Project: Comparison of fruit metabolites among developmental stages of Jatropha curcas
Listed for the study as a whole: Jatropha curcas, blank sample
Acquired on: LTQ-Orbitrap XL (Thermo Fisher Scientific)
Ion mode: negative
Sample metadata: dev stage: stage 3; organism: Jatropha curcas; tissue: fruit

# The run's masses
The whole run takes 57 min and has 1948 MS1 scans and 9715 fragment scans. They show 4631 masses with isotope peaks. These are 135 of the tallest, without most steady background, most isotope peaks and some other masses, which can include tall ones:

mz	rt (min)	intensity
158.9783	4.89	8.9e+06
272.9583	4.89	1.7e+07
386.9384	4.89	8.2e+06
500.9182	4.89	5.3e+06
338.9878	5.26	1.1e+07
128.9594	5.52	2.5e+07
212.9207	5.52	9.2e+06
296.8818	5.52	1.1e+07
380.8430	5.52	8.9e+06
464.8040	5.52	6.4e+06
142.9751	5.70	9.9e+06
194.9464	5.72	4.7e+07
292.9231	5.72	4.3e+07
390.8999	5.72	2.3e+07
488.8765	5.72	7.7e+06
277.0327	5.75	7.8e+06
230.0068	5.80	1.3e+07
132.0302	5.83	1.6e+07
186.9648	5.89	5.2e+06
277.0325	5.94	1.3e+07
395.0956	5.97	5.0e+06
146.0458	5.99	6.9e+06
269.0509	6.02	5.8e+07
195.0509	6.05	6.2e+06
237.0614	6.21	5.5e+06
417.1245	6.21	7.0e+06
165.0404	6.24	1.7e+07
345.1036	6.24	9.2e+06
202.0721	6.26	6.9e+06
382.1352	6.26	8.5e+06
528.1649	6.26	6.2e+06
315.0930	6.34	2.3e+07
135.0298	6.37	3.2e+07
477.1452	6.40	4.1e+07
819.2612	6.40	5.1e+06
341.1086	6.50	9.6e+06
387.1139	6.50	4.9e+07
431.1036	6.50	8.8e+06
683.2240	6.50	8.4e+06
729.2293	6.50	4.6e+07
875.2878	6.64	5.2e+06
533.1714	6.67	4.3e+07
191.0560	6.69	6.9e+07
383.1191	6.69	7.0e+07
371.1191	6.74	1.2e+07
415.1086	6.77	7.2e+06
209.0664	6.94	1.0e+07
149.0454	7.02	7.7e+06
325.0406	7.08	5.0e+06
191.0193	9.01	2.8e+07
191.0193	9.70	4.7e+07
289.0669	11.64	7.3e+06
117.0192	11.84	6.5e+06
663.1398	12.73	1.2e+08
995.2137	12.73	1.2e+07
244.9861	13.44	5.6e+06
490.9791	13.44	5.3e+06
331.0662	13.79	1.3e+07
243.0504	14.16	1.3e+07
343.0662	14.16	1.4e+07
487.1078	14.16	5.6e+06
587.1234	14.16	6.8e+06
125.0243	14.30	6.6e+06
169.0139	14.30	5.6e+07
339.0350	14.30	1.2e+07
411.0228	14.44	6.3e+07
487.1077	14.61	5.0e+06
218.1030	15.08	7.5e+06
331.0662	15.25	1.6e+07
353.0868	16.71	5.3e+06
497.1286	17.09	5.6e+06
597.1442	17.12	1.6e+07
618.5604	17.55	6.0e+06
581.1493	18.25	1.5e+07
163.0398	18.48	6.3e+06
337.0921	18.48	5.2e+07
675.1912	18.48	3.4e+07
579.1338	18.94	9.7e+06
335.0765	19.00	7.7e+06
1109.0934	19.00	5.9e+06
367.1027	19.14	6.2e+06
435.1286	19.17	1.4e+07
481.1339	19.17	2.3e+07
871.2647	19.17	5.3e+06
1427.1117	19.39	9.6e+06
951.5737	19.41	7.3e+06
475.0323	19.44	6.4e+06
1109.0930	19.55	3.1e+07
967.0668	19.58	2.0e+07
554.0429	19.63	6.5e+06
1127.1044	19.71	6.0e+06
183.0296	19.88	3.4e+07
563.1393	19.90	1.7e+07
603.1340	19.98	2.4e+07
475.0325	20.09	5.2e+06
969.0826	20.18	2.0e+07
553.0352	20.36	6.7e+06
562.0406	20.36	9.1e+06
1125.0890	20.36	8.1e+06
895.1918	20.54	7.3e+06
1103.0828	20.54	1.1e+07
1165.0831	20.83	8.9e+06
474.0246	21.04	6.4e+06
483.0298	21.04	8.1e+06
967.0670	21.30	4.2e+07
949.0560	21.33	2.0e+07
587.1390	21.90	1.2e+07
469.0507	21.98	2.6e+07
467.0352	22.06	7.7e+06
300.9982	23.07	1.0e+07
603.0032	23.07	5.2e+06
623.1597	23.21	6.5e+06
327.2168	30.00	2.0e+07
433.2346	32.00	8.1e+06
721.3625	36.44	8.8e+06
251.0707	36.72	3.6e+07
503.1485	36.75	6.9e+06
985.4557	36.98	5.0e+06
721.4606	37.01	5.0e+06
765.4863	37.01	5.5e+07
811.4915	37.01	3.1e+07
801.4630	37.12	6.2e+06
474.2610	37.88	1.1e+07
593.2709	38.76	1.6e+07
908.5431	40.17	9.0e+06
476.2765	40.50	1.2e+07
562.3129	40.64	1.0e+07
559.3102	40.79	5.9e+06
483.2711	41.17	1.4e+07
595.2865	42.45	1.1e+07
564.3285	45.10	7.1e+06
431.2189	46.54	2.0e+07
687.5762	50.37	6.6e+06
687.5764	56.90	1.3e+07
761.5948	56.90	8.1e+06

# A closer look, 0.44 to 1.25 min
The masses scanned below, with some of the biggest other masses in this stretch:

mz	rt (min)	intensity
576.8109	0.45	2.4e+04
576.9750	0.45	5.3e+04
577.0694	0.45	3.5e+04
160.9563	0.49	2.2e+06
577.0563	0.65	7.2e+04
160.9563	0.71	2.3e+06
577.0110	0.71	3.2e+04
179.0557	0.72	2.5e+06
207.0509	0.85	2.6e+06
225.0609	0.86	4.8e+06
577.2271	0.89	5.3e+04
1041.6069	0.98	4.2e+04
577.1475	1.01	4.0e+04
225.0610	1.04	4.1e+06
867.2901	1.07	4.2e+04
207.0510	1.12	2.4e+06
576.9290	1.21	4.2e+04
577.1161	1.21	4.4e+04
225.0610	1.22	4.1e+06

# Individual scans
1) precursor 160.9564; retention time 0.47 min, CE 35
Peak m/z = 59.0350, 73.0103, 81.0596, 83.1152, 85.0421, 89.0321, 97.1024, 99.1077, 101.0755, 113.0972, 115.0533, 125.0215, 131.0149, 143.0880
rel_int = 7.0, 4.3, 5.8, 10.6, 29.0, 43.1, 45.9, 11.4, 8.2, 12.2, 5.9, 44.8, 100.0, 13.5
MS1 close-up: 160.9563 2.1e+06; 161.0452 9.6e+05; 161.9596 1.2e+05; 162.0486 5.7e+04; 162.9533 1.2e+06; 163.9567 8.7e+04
Tentative composition C6H3Cl2O-. May be an in-source fragment. Much of the strong signal is not assigned to this ion.

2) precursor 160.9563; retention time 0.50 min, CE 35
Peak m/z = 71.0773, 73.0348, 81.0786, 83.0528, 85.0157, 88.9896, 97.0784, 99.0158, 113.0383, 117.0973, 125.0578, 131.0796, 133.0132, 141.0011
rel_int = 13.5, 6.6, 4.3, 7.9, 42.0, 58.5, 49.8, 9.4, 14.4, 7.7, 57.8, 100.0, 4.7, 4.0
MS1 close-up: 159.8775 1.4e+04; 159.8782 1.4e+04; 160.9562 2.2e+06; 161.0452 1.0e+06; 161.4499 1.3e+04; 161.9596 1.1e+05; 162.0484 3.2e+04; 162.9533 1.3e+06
Composition C6H3Cl2O-; not identified further. May be an in-source fragment. Much of the strong signal is not assigned to this ion.

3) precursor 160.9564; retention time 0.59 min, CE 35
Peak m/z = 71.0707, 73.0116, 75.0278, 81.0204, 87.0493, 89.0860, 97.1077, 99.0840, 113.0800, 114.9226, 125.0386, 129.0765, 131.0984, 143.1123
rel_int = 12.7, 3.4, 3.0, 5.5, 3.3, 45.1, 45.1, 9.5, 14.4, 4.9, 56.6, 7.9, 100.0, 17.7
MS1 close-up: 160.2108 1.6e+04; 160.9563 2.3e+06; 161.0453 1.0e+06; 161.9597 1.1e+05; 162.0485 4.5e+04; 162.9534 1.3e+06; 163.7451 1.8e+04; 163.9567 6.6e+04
Composition C6H3Cl2O-; not identified further. May be an in-source fragment. Much of the strong signal is not assigned to this ion.

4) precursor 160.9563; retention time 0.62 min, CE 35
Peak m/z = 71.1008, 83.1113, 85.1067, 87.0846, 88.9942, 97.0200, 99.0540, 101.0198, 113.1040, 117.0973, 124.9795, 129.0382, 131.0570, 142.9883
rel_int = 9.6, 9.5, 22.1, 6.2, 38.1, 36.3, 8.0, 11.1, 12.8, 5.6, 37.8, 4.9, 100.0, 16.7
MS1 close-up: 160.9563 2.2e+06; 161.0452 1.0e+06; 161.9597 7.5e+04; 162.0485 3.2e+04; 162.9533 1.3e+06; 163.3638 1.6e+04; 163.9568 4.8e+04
Tentative composition C6H3Cl2O-. May be an in-source fragment. Much of the strong signal is not assigned to this ion.

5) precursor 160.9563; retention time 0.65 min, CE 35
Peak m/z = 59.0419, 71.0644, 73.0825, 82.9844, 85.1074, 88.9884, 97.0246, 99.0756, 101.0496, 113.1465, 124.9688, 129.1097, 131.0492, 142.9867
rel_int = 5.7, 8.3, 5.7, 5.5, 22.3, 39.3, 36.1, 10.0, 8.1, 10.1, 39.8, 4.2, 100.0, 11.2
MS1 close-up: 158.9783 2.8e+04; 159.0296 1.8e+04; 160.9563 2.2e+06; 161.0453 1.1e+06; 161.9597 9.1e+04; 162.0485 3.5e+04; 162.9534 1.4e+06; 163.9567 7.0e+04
Tentative composition C6H3Cl2O-. May be an in-source fragment. Much of the strong signal is not assigned to this ion.

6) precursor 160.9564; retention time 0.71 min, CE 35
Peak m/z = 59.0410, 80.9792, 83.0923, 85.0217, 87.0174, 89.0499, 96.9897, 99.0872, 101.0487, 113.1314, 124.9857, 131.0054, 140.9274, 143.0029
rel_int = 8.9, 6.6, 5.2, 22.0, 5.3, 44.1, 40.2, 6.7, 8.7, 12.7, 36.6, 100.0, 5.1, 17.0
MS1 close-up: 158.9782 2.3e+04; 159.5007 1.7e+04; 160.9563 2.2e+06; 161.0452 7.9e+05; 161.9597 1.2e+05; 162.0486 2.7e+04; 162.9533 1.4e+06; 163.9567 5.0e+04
Tentative composition C6H3Cl2O-. May be an in-source fragment. Much of the strong signal is not assigned to this ion.

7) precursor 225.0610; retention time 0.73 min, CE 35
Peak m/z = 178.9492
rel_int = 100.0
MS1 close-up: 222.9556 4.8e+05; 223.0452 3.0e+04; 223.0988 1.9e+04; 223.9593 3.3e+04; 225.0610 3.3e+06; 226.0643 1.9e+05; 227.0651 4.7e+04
Tentative composition C7H13O8-. This scan alone may not settle the call. Much of the strong signal is not assigned to this ion.

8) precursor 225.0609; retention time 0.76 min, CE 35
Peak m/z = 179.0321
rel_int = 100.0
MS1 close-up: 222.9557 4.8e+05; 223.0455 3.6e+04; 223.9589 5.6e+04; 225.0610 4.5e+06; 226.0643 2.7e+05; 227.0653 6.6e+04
Tentative composition C7H13O8-. This scan alone may not settle the call. Much of the strong signal is not assigned to this ion.

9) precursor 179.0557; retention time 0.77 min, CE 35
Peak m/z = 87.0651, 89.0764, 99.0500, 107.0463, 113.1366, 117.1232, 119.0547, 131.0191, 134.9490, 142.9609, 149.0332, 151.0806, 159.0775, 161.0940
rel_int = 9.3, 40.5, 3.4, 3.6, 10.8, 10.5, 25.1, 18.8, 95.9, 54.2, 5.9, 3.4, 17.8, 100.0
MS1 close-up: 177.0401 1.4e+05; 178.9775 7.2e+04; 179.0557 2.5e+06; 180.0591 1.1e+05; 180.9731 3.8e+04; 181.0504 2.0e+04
Tentative composition C6H11O6-. Another ion of the same compound would help confirm this. Much of the strong signal is not assigned to this ion.

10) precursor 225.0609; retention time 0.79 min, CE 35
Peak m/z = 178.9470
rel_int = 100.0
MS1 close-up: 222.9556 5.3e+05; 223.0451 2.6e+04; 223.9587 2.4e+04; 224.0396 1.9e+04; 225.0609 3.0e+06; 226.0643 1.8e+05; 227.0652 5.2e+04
Tentative composition C7H13O8-. This scan alone may not settle the call. Much of the strong signal is not assigned to this ion.

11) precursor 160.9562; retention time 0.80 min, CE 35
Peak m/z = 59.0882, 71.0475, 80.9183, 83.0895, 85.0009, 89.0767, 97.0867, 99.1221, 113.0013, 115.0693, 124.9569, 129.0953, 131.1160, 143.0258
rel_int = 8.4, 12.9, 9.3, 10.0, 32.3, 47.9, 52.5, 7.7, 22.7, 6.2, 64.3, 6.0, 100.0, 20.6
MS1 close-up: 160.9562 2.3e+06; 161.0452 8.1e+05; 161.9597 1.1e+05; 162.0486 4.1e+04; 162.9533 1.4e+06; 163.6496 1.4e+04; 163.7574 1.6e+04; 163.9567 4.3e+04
Tentative composition C6H3Cl2O-. May be an in-source fragment. Much of the strong signal is not assigned to this ion.

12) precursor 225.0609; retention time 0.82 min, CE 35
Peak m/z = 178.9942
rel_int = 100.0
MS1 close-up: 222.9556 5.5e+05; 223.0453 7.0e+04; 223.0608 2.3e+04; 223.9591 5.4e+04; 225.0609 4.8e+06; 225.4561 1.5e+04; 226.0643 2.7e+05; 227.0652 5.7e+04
Tentative composition C7H13O8-. This scan alone may not settle the call. Much of the strong signal is not assigned to this ion.

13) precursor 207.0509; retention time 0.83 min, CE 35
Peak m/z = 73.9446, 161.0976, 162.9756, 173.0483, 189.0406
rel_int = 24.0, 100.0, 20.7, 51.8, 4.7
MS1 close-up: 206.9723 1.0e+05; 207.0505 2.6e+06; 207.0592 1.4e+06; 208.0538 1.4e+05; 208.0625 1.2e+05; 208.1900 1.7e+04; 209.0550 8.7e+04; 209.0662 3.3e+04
Tentative composition C7H11O7-. Another ion of the same compound would help confirm this. Much of the strong signal is not assigned to this ion.

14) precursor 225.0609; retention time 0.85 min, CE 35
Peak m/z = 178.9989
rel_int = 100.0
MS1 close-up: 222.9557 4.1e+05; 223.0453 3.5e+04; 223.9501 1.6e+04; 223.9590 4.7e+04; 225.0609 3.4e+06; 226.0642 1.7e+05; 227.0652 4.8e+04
Tentative composition C7H13O8-. This scan alone may not settle the call. Much of the strong signal is not assigned to this ion.

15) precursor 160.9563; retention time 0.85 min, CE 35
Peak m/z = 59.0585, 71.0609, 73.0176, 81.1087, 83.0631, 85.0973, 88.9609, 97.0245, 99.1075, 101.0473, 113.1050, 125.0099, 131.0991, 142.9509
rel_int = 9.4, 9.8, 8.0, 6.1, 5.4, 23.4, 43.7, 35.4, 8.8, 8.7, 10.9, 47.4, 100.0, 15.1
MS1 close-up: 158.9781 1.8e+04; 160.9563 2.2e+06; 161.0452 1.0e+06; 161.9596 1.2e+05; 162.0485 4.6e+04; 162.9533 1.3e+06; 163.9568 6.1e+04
Tentative composition C6H3Cl2O-. May be an in-source fragment. Much of the strong signal is not assigned to this ion.

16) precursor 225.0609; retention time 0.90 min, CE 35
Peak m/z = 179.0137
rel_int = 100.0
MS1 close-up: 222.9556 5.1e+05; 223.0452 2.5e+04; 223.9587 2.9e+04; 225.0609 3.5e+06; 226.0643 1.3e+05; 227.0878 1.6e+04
Tentative composition C7H13O8-. This scan alone may not settle the call. Much of the strong signal is not assigned to this ion.

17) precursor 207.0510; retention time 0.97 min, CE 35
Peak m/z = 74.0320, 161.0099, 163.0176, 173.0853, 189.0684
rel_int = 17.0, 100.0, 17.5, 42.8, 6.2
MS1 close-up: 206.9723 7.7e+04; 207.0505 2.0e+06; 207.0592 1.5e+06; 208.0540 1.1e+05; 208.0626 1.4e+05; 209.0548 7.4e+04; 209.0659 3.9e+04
Tentative composition C7H11O7-. Another ion of the same compound would help confirm this.
Fragment ions: 161.0099: C5H5O6-

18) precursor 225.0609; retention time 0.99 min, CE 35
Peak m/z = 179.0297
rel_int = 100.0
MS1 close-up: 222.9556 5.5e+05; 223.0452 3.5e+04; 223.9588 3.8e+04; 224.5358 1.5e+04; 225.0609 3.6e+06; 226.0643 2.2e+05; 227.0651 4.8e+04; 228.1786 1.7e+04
Tentative composition C7H13O8-. This scan alone may not settle the call. Much of the strong signal is not assigned to this ion.

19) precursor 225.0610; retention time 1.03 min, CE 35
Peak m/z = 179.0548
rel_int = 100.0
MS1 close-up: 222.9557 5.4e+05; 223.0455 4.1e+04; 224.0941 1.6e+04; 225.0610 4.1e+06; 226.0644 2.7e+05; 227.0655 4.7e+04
Tentative composition C7H13O8-. This scan alone may not settle the call.
Fragment ions: 179.0548: C6H11O6-

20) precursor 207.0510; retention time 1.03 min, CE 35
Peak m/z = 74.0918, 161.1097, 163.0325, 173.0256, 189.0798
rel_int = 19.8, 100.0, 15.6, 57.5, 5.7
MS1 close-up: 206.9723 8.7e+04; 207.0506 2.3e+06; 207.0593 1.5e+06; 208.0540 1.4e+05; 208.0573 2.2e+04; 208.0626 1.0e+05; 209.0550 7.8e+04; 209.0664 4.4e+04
Tentative composition C7H11O7-. Another ion of the same compound would help confirm this. Much of the strong signal is not assigned to this ion.

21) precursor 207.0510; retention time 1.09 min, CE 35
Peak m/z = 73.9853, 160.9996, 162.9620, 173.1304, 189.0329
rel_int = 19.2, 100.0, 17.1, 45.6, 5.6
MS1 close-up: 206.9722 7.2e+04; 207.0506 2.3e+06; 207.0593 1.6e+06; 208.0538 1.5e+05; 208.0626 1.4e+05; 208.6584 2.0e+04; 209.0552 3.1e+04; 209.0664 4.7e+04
Tentative composition C7H11O7-. Another ion of the same compound would help confirm this. Much of the strong signal is not assigned to this ion.

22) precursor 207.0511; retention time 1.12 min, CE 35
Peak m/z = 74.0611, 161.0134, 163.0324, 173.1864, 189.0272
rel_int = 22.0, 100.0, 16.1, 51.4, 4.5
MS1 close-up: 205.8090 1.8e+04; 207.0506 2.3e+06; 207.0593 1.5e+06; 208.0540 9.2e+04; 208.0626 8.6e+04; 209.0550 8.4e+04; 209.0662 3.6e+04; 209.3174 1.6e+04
Tentative composition C7H11O7-. Another ion of the same compound would help confirm this. Much of the strong signal is not assigned to this ion.

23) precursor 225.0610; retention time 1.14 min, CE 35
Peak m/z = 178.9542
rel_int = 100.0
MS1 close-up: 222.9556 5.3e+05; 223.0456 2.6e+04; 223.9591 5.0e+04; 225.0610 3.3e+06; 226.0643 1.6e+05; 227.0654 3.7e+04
Tentative composition C7H13O8-. This scan alone may not settle the call. Much of the strong signal is not assigned to this ion.

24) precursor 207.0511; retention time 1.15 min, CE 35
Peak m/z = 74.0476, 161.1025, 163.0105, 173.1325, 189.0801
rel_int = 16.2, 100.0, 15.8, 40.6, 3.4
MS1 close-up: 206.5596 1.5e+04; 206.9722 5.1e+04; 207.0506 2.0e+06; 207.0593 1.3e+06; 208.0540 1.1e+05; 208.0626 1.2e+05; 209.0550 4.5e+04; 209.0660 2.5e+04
Tentative composition C7H11O7-. Another ion of the same compound would help confirm this. Much of the strong signal is not assigned to this ion.

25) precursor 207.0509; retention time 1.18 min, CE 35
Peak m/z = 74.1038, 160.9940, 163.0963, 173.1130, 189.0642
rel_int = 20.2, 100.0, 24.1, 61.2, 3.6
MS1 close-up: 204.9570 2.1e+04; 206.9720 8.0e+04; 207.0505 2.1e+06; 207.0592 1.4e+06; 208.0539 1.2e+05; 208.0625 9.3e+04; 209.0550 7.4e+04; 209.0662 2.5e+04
Tentative composition C7H11O7-. Another ion of the same compound would help confirm this. Much of the strong signal is not assigned to this ion.

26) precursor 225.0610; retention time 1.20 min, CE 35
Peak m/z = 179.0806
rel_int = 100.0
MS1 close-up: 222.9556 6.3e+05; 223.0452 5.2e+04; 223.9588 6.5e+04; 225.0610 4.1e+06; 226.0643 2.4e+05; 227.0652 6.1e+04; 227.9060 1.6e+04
Tentative composition C7H13O8-. This scan alone may not settle the call. Much of the strong signal is not assigned to this ion.

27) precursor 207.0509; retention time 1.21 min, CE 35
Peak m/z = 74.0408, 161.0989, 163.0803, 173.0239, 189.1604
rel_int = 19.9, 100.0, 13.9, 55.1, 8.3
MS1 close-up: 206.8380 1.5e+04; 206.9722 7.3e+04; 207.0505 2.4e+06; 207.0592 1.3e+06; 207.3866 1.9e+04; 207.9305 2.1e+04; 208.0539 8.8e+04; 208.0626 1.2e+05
Tentative composition C7H11O7-. Another ion of the same compound would help confirm this. Much of the strong signal is not assigned to this ion.

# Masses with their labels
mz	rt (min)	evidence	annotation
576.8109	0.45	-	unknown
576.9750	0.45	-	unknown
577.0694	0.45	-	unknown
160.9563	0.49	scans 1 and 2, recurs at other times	tentatively C6H3Cl2O- (the spectrum may be mixed) (perhaps background, or a peak's tail)
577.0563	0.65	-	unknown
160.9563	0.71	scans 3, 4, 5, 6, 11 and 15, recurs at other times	probably C6H3Cl2O- (the spectrum may be mixed) (perhaps background, or a peak's tail)
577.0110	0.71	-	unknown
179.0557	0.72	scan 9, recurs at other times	tentatively C6H11O6- (the spectrum may be mixed) (perhaps background, or a peak's tail)
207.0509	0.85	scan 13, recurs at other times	tentatively C7H11O7- (the spectrum may be mixed) (perhaps background, or a peak's tail)
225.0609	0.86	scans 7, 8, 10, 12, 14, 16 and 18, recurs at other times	tentatively C7H13O8- (the spectrum may be mixed) (perhaps background, or a peak's tail)
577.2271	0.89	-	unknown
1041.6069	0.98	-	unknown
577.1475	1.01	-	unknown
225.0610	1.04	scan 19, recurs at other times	tentatively C7H13O8- (perhaps background, or a peak's tail)
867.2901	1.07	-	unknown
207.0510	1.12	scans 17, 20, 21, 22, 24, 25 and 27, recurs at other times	tentatively C7H11O7- (perhaps background, or a peak's tail)
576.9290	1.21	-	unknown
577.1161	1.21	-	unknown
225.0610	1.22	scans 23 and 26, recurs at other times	tentatively C7H13O8- (the spectrum may be mixed) (perhaps background, or a peak's tail)